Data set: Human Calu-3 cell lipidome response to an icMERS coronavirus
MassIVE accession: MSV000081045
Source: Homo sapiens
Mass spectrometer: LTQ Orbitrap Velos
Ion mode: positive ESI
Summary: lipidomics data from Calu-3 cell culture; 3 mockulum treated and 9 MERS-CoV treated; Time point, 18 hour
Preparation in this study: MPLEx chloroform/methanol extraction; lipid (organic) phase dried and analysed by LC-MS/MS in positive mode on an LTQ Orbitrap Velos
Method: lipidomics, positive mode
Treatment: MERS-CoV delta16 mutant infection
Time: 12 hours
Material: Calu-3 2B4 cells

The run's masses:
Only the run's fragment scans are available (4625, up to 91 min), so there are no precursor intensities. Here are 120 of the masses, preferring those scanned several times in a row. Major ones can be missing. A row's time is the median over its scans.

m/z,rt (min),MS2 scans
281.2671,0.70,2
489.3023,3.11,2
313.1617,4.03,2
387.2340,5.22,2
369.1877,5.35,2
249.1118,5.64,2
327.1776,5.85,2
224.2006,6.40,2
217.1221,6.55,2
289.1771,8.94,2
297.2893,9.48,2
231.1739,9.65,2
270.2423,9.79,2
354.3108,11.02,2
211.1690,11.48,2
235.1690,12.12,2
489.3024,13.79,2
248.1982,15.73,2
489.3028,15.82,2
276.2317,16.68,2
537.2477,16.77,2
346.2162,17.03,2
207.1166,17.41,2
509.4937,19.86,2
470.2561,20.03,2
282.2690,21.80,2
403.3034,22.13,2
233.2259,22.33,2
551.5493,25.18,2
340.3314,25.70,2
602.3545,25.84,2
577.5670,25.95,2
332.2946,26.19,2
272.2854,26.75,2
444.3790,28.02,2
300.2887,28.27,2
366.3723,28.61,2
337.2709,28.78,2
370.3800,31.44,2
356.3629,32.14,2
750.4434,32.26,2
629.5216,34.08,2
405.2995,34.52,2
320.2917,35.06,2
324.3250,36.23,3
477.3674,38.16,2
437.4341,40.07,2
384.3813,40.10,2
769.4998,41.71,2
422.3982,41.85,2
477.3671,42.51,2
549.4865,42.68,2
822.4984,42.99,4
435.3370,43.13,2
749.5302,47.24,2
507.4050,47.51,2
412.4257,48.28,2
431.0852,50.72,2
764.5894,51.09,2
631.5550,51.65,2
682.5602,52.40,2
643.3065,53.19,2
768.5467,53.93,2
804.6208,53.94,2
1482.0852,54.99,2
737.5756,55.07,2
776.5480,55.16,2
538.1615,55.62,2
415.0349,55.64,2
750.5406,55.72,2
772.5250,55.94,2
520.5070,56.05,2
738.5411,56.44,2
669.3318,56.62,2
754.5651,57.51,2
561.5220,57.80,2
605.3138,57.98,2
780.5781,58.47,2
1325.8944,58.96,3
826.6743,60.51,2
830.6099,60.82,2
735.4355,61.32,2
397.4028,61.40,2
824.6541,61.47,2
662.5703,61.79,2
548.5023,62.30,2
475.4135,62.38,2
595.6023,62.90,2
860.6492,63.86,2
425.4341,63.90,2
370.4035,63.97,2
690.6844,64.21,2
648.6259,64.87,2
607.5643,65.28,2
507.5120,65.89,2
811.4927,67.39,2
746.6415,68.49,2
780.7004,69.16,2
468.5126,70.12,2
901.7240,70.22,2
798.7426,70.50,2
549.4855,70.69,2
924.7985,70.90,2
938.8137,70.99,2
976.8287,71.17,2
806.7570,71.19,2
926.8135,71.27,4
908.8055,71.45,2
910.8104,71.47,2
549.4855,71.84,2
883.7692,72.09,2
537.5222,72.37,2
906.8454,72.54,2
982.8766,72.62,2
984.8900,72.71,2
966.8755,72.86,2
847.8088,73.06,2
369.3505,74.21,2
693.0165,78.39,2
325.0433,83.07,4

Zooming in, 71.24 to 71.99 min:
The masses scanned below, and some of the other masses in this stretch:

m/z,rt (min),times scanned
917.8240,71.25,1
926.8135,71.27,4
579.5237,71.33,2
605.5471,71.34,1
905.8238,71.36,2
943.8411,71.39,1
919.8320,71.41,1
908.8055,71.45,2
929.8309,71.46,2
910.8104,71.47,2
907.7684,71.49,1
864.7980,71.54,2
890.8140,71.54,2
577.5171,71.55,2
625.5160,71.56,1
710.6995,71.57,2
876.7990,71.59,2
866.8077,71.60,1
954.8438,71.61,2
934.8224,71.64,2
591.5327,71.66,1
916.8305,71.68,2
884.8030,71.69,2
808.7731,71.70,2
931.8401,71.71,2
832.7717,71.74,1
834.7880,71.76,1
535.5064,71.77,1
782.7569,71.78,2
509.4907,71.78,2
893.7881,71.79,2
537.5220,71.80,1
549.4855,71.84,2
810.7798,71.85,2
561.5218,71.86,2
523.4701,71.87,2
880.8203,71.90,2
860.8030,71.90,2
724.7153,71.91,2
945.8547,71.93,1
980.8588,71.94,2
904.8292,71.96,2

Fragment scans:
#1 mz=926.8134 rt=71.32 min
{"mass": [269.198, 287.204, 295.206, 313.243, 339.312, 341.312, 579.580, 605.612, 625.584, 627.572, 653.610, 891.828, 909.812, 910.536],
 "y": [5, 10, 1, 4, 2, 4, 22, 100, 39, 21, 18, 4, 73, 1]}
Composition C59H108NO6+; not identified further. This scan alone may not settle the call.

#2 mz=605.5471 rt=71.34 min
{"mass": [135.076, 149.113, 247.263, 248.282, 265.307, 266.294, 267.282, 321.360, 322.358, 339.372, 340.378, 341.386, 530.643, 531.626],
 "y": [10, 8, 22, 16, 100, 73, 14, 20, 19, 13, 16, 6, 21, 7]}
Tentative composition C39H73O4+. This scan alone may not settle the call.

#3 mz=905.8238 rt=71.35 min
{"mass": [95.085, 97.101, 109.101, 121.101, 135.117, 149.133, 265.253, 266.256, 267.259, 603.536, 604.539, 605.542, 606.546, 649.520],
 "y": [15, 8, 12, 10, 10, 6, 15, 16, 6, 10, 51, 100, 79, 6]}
Fragments with one fitting formula: 149.133 C11H17+, 135.117 C10H15+, 121.101 C9H13+, 109.101 C8H13+, 97.101 C7H13+, 95.085 C7H11+. No confident formula. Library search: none.

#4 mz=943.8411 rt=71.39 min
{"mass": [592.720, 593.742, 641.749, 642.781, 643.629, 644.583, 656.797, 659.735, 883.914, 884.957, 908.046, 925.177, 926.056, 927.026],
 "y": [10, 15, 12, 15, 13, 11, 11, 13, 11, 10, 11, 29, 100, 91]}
Tentative composition C59H111N2O6+. Another ion of the same compound would help confirm this.

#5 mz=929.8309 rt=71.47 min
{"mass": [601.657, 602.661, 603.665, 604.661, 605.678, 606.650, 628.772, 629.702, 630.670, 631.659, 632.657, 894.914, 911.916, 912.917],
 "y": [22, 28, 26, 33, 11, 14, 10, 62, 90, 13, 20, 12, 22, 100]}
Tentative composition C59H110NO6+. What was isolated is the M+1 isotope of that ion.

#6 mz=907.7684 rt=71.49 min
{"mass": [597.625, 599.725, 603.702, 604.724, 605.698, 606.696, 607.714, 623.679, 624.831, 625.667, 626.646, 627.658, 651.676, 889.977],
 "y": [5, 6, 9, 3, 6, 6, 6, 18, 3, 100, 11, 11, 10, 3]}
Likely formula C57H104O6 ([M+Na]+, ion C57H104NaO6+). (p = 0.85). Class: Glycerolipids. This scan alone may not settle the call.
Assigned peaks:
  m/z 625.667 C45H85+
  m/z 605.698 C43H89+

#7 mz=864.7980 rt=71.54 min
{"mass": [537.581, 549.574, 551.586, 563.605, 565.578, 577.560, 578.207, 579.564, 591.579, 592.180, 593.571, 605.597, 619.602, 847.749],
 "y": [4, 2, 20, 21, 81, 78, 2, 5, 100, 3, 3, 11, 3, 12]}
Composition C54H106NO6+; not identified further. This scan alone may not settle the call.

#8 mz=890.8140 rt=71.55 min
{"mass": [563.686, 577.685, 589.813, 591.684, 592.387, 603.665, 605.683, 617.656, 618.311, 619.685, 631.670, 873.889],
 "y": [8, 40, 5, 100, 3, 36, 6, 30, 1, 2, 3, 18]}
Tentative composition C56H108NO6+.

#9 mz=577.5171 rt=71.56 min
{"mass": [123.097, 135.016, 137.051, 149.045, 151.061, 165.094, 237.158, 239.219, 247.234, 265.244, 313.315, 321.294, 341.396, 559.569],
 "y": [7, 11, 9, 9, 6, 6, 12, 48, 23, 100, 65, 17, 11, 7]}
Composition C37H69O4+; not identified further. This scan alone may not settle the call.

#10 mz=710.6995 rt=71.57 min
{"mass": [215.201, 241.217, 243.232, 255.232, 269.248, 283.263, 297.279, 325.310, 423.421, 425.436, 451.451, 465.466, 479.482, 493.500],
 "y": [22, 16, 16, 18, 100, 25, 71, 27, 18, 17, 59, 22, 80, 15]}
Likely formula C45H88O4 ([M+NH4]+, ion C45H92NO4+). (p = 0.76).
Assigned peaks:
  m/z 493.500 C33H65O2+
  m/z 479.482 C32H63O2+
  m/z 465.466 C31H61O2+
  m/z 451.451 C30H59O2+
  m/z 425.436 C28H57O2+
  m/z 423.421 C28H55O2+
  m/z 325.310 C21H41O2+
  m/z 297.279 C19H37O2+
  m/z 283.263 C18H35O2+
  m/z 269.248 C17H33O2+
  m/z 255.232 C16H31O2+
  m/z 243.232 C15H31O2+
  m/z 241.217 C15H29O2+
  m/z 215.201 C13H27O2+

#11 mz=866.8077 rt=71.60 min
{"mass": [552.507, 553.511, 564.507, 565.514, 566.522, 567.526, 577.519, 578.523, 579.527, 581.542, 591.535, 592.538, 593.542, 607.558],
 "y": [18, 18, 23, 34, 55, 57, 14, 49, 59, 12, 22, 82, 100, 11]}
Tentative composition C54H106NO6+. What was isolated is the M+2 isotope of that ion.

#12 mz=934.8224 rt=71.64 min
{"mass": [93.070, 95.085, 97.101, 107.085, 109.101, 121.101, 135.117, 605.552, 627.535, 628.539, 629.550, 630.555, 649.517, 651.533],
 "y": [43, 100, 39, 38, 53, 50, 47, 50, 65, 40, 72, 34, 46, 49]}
Tentative composition C61H108NO5+. Another ion of the same compound would help confirm this. (p = 0.52).
Assigned peaks:
  m/z 651.533 C43H71O4+
  m/z 629.550 C41H73O4+
  m/z 627.535 C41H71O4+
  m/z 605.552 C39H73O4+
  m/z 135.117 C10H15+
  m/z 121.101 C9H13+
  m/z 109.101 C8H13+
  m/z 107.085 C8H11+
  m/z 97.101 C7H13+
  m/z 95.085 C7H11+
  m/z 93.070 C7H9+

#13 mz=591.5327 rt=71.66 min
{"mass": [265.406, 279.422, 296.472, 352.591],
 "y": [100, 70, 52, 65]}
Composition C38H71O4+; not identified further. This scan alone may not settle the call.

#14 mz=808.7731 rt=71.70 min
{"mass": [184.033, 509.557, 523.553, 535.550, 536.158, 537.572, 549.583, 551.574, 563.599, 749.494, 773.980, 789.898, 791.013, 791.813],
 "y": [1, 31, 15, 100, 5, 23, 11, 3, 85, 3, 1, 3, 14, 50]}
Tentative composition C51H102NO5+. This scan alone may not settle the call.

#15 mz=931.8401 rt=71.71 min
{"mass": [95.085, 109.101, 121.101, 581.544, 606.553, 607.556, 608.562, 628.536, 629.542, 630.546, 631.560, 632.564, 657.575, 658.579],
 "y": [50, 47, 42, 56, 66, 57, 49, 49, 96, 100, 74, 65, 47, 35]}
Tentative composition C58H111N2O6+. Another ion of the same compound would help confirm this. (p = 0.68).
Assigned peaks:
  m/z 658.579 C42H76NO4+
  m/z 632.564 C40H74NO4+
  m/z 630.546 C40H72NO4+
  m/z 608.562 C38H74NO4+
  m/z 121.101 C9H13+
  m/z 109.101 C8H13+
  m/z 95.085 C7H11+

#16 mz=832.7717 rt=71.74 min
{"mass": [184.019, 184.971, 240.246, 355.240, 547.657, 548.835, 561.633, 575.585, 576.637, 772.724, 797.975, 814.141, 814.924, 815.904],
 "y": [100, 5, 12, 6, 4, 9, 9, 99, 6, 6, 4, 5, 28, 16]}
Tentative composition C53H102NO5+. This scan alone may not settle the call.

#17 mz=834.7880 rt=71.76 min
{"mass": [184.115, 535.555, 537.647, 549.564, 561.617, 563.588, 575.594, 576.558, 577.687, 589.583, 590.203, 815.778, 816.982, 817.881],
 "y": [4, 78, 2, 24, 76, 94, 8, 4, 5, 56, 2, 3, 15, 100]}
Tentative composition C53H104NO5+. This scan alone may not settle the call.

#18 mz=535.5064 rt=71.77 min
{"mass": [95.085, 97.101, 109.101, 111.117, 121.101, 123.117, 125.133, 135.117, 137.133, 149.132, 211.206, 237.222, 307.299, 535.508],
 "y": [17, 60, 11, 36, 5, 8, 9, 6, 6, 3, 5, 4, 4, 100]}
Tentative composition C35H67O3+. (p = 0.58).
Assigned peaks:
  m/z 535.508 precursor
  m/z 307.299 C21H39O+
  m/z 237.222 C16H29O+
  m/z 211.206 C14H27O+
  m/z 149.132 C11H17+
  m/z 137.133 C10H17+
  m/z 135.117 C10H15+
  m/z 125.133 C9H17+
  m/z 123.117 C9H15+
  m/z 121.101 C9H13+
  m/z 111.117 C8H15+
  m/z 109.101 C8H13+
  m/z 97.101 C7H13+
  m/z 95.085 C7H11+

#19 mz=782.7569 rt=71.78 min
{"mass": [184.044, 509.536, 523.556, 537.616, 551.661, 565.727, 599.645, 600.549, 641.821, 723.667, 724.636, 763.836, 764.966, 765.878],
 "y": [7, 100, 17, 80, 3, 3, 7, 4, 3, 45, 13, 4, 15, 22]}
Composition C49H100NO5+; not identified further. This scan alone may not settle the call.

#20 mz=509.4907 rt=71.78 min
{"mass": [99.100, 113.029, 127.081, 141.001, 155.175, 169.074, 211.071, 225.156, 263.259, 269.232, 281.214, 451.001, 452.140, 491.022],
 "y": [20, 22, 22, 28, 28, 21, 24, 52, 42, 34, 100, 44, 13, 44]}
Tentative composition C33H65O3+. This scan alone may not settle the call. Some main peaks are unassigned, so the spectrum may be mixed.

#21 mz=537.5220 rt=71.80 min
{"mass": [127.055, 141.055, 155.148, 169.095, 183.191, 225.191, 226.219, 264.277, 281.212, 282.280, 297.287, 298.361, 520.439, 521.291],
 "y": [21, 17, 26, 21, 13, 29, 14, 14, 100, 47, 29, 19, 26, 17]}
Fragments with one fitting formula: 141.055 C7H9O3+, 127.055 C10H7+. No confident formula. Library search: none.

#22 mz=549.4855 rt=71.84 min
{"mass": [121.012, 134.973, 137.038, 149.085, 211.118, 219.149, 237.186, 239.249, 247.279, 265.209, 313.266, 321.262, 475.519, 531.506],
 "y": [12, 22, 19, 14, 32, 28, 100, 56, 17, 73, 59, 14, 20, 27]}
Composition C35H65O4+; not identified further. This scan alone may not settle the call.

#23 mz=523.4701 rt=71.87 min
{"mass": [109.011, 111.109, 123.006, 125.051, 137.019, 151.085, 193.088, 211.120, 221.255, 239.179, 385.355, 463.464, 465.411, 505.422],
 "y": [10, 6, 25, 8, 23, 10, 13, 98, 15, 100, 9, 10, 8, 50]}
Composition C33H63O4+; not identified further. This scan alone may not settle the call.

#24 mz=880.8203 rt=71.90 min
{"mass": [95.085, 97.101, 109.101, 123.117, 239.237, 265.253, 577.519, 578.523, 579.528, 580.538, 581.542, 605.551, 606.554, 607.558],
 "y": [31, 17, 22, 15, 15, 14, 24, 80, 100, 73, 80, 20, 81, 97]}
Tentative composition C55H108NO6+. What was isolated is the M+2 isotope of that ion.

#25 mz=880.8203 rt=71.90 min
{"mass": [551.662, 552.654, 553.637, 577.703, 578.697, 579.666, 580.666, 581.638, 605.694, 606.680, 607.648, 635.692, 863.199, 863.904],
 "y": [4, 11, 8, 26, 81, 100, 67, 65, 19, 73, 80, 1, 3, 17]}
Tentative composition C55H108NO6+. What was isolated is the M+2 isotope of that ion.

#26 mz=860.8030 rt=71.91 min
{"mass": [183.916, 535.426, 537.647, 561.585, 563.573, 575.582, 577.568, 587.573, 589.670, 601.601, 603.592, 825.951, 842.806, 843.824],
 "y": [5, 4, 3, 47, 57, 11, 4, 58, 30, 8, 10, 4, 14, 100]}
Tentative composition C55H106NO5+. This scan alone may not settle the call.

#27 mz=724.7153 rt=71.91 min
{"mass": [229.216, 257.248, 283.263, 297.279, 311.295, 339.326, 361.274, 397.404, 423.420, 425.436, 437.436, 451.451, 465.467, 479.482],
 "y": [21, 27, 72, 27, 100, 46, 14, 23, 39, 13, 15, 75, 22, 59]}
Tentative composition C46H94NO4+. (p = 0.68).
Assigned peaks:
  m/z 479.482 C32H63O2+
  m/z 465.467 C31H61O2+
  m/z 451.451 C30H59O2+
  m/z 437.436 C29H57O2+
  m/z 425.436 C28H57O2+
  m/z 423.420 C28H55O2+
  m/z 397.404 C26H53O2+
  m/z 339.326 C22H43O2+
  m/z 311.295 C20H39O2+
  m/z 297.279 C19H37O2+
  m/z 283.263 C18H35O2+
  m/z 257.248 C16H33O2+
  m/z 229.216 C14H29O2+

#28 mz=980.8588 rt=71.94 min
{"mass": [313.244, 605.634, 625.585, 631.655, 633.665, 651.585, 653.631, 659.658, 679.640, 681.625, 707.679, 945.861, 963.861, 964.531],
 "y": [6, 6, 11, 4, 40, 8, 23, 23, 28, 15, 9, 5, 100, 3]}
Tentative composition C63H114NO6+. This scan alone may not settle the call. (p = 0.87).
Assigned peaks:
  m/z 963.861 C63H113NO5+•
  m/z 679.640 C47H83O2+

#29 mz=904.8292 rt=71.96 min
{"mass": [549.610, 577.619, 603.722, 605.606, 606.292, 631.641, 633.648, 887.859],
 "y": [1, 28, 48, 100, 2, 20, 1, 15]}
Composition C57H110NO6+; not identified further. This scan alone may not settle the call.

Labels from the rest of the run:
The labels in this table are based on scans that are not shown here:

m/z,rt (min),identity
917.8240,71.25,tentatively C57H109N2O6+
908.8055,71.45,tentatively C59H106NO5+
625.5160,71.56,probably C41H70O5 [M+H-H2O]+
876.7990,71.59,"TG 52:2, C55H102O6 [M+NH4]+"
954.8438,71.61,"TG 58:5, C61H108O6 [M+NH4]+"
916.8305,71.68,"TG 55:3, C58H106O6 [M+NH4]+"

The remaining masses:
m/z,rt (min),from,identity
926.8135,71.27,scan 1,probably C59H108NO6+
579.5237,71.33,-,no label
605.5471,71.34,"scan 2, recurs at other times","tentatively C39H73O4+ (perhaps background, or a peak's tail)"
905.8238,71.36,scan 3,no label
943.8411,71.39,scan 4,tentatively C59H111N2O6+
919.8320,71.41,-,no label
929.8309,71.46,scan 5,perhaps an isotope peak of C59H110NO6+
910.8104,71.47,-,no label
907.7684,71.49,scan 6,probably C57H104O6 [M+Na]+
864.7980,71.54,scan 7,probably C54H106NO6+
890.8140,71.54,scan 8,tentatively C56H108NO6+
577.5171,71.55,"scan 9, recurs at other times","probably C37H69O4+ (perhaps background, or a peak's tail)"
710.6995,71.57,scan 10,probably C45H88O4 [M+NH4]+
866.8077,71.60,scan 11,perhaps an isotope peak of C54H106NO6+
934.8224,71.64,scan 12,tentatively C61H108NO5+
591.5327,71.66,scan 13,probably C38H71O4+
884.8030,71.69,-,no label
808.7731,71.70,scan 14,tentatively C51H102NO5+
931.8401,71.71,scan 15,tentatively C58H111N2O6+
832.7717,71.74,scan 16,tentatively C53H102NO5+
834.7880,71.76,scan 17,tentatively C53H104NO5+
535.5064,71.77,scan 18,tentatively C35H67O3+
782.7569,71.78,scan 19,probably C49H100NO5+
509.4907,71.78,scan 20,tentatively C33H65O3+ (the spectrum may be mixed)
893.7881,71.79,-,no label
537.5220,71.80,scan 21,no label
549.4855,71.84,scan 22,probably C35H65O4+
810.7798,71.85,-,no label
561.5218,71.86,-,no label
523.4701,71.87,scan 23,probably C33H63O4+
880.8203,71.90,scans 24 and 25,perhaps an isotope peak of C55H108NO6+
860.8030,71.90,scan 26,tentatively C55H106NO5+
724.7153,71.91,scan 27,tentatively C46H94NO4+
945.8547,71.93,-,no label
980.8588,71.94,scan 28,tentatively C63H114NO6+
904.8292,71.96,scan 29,probably C57H110NO6+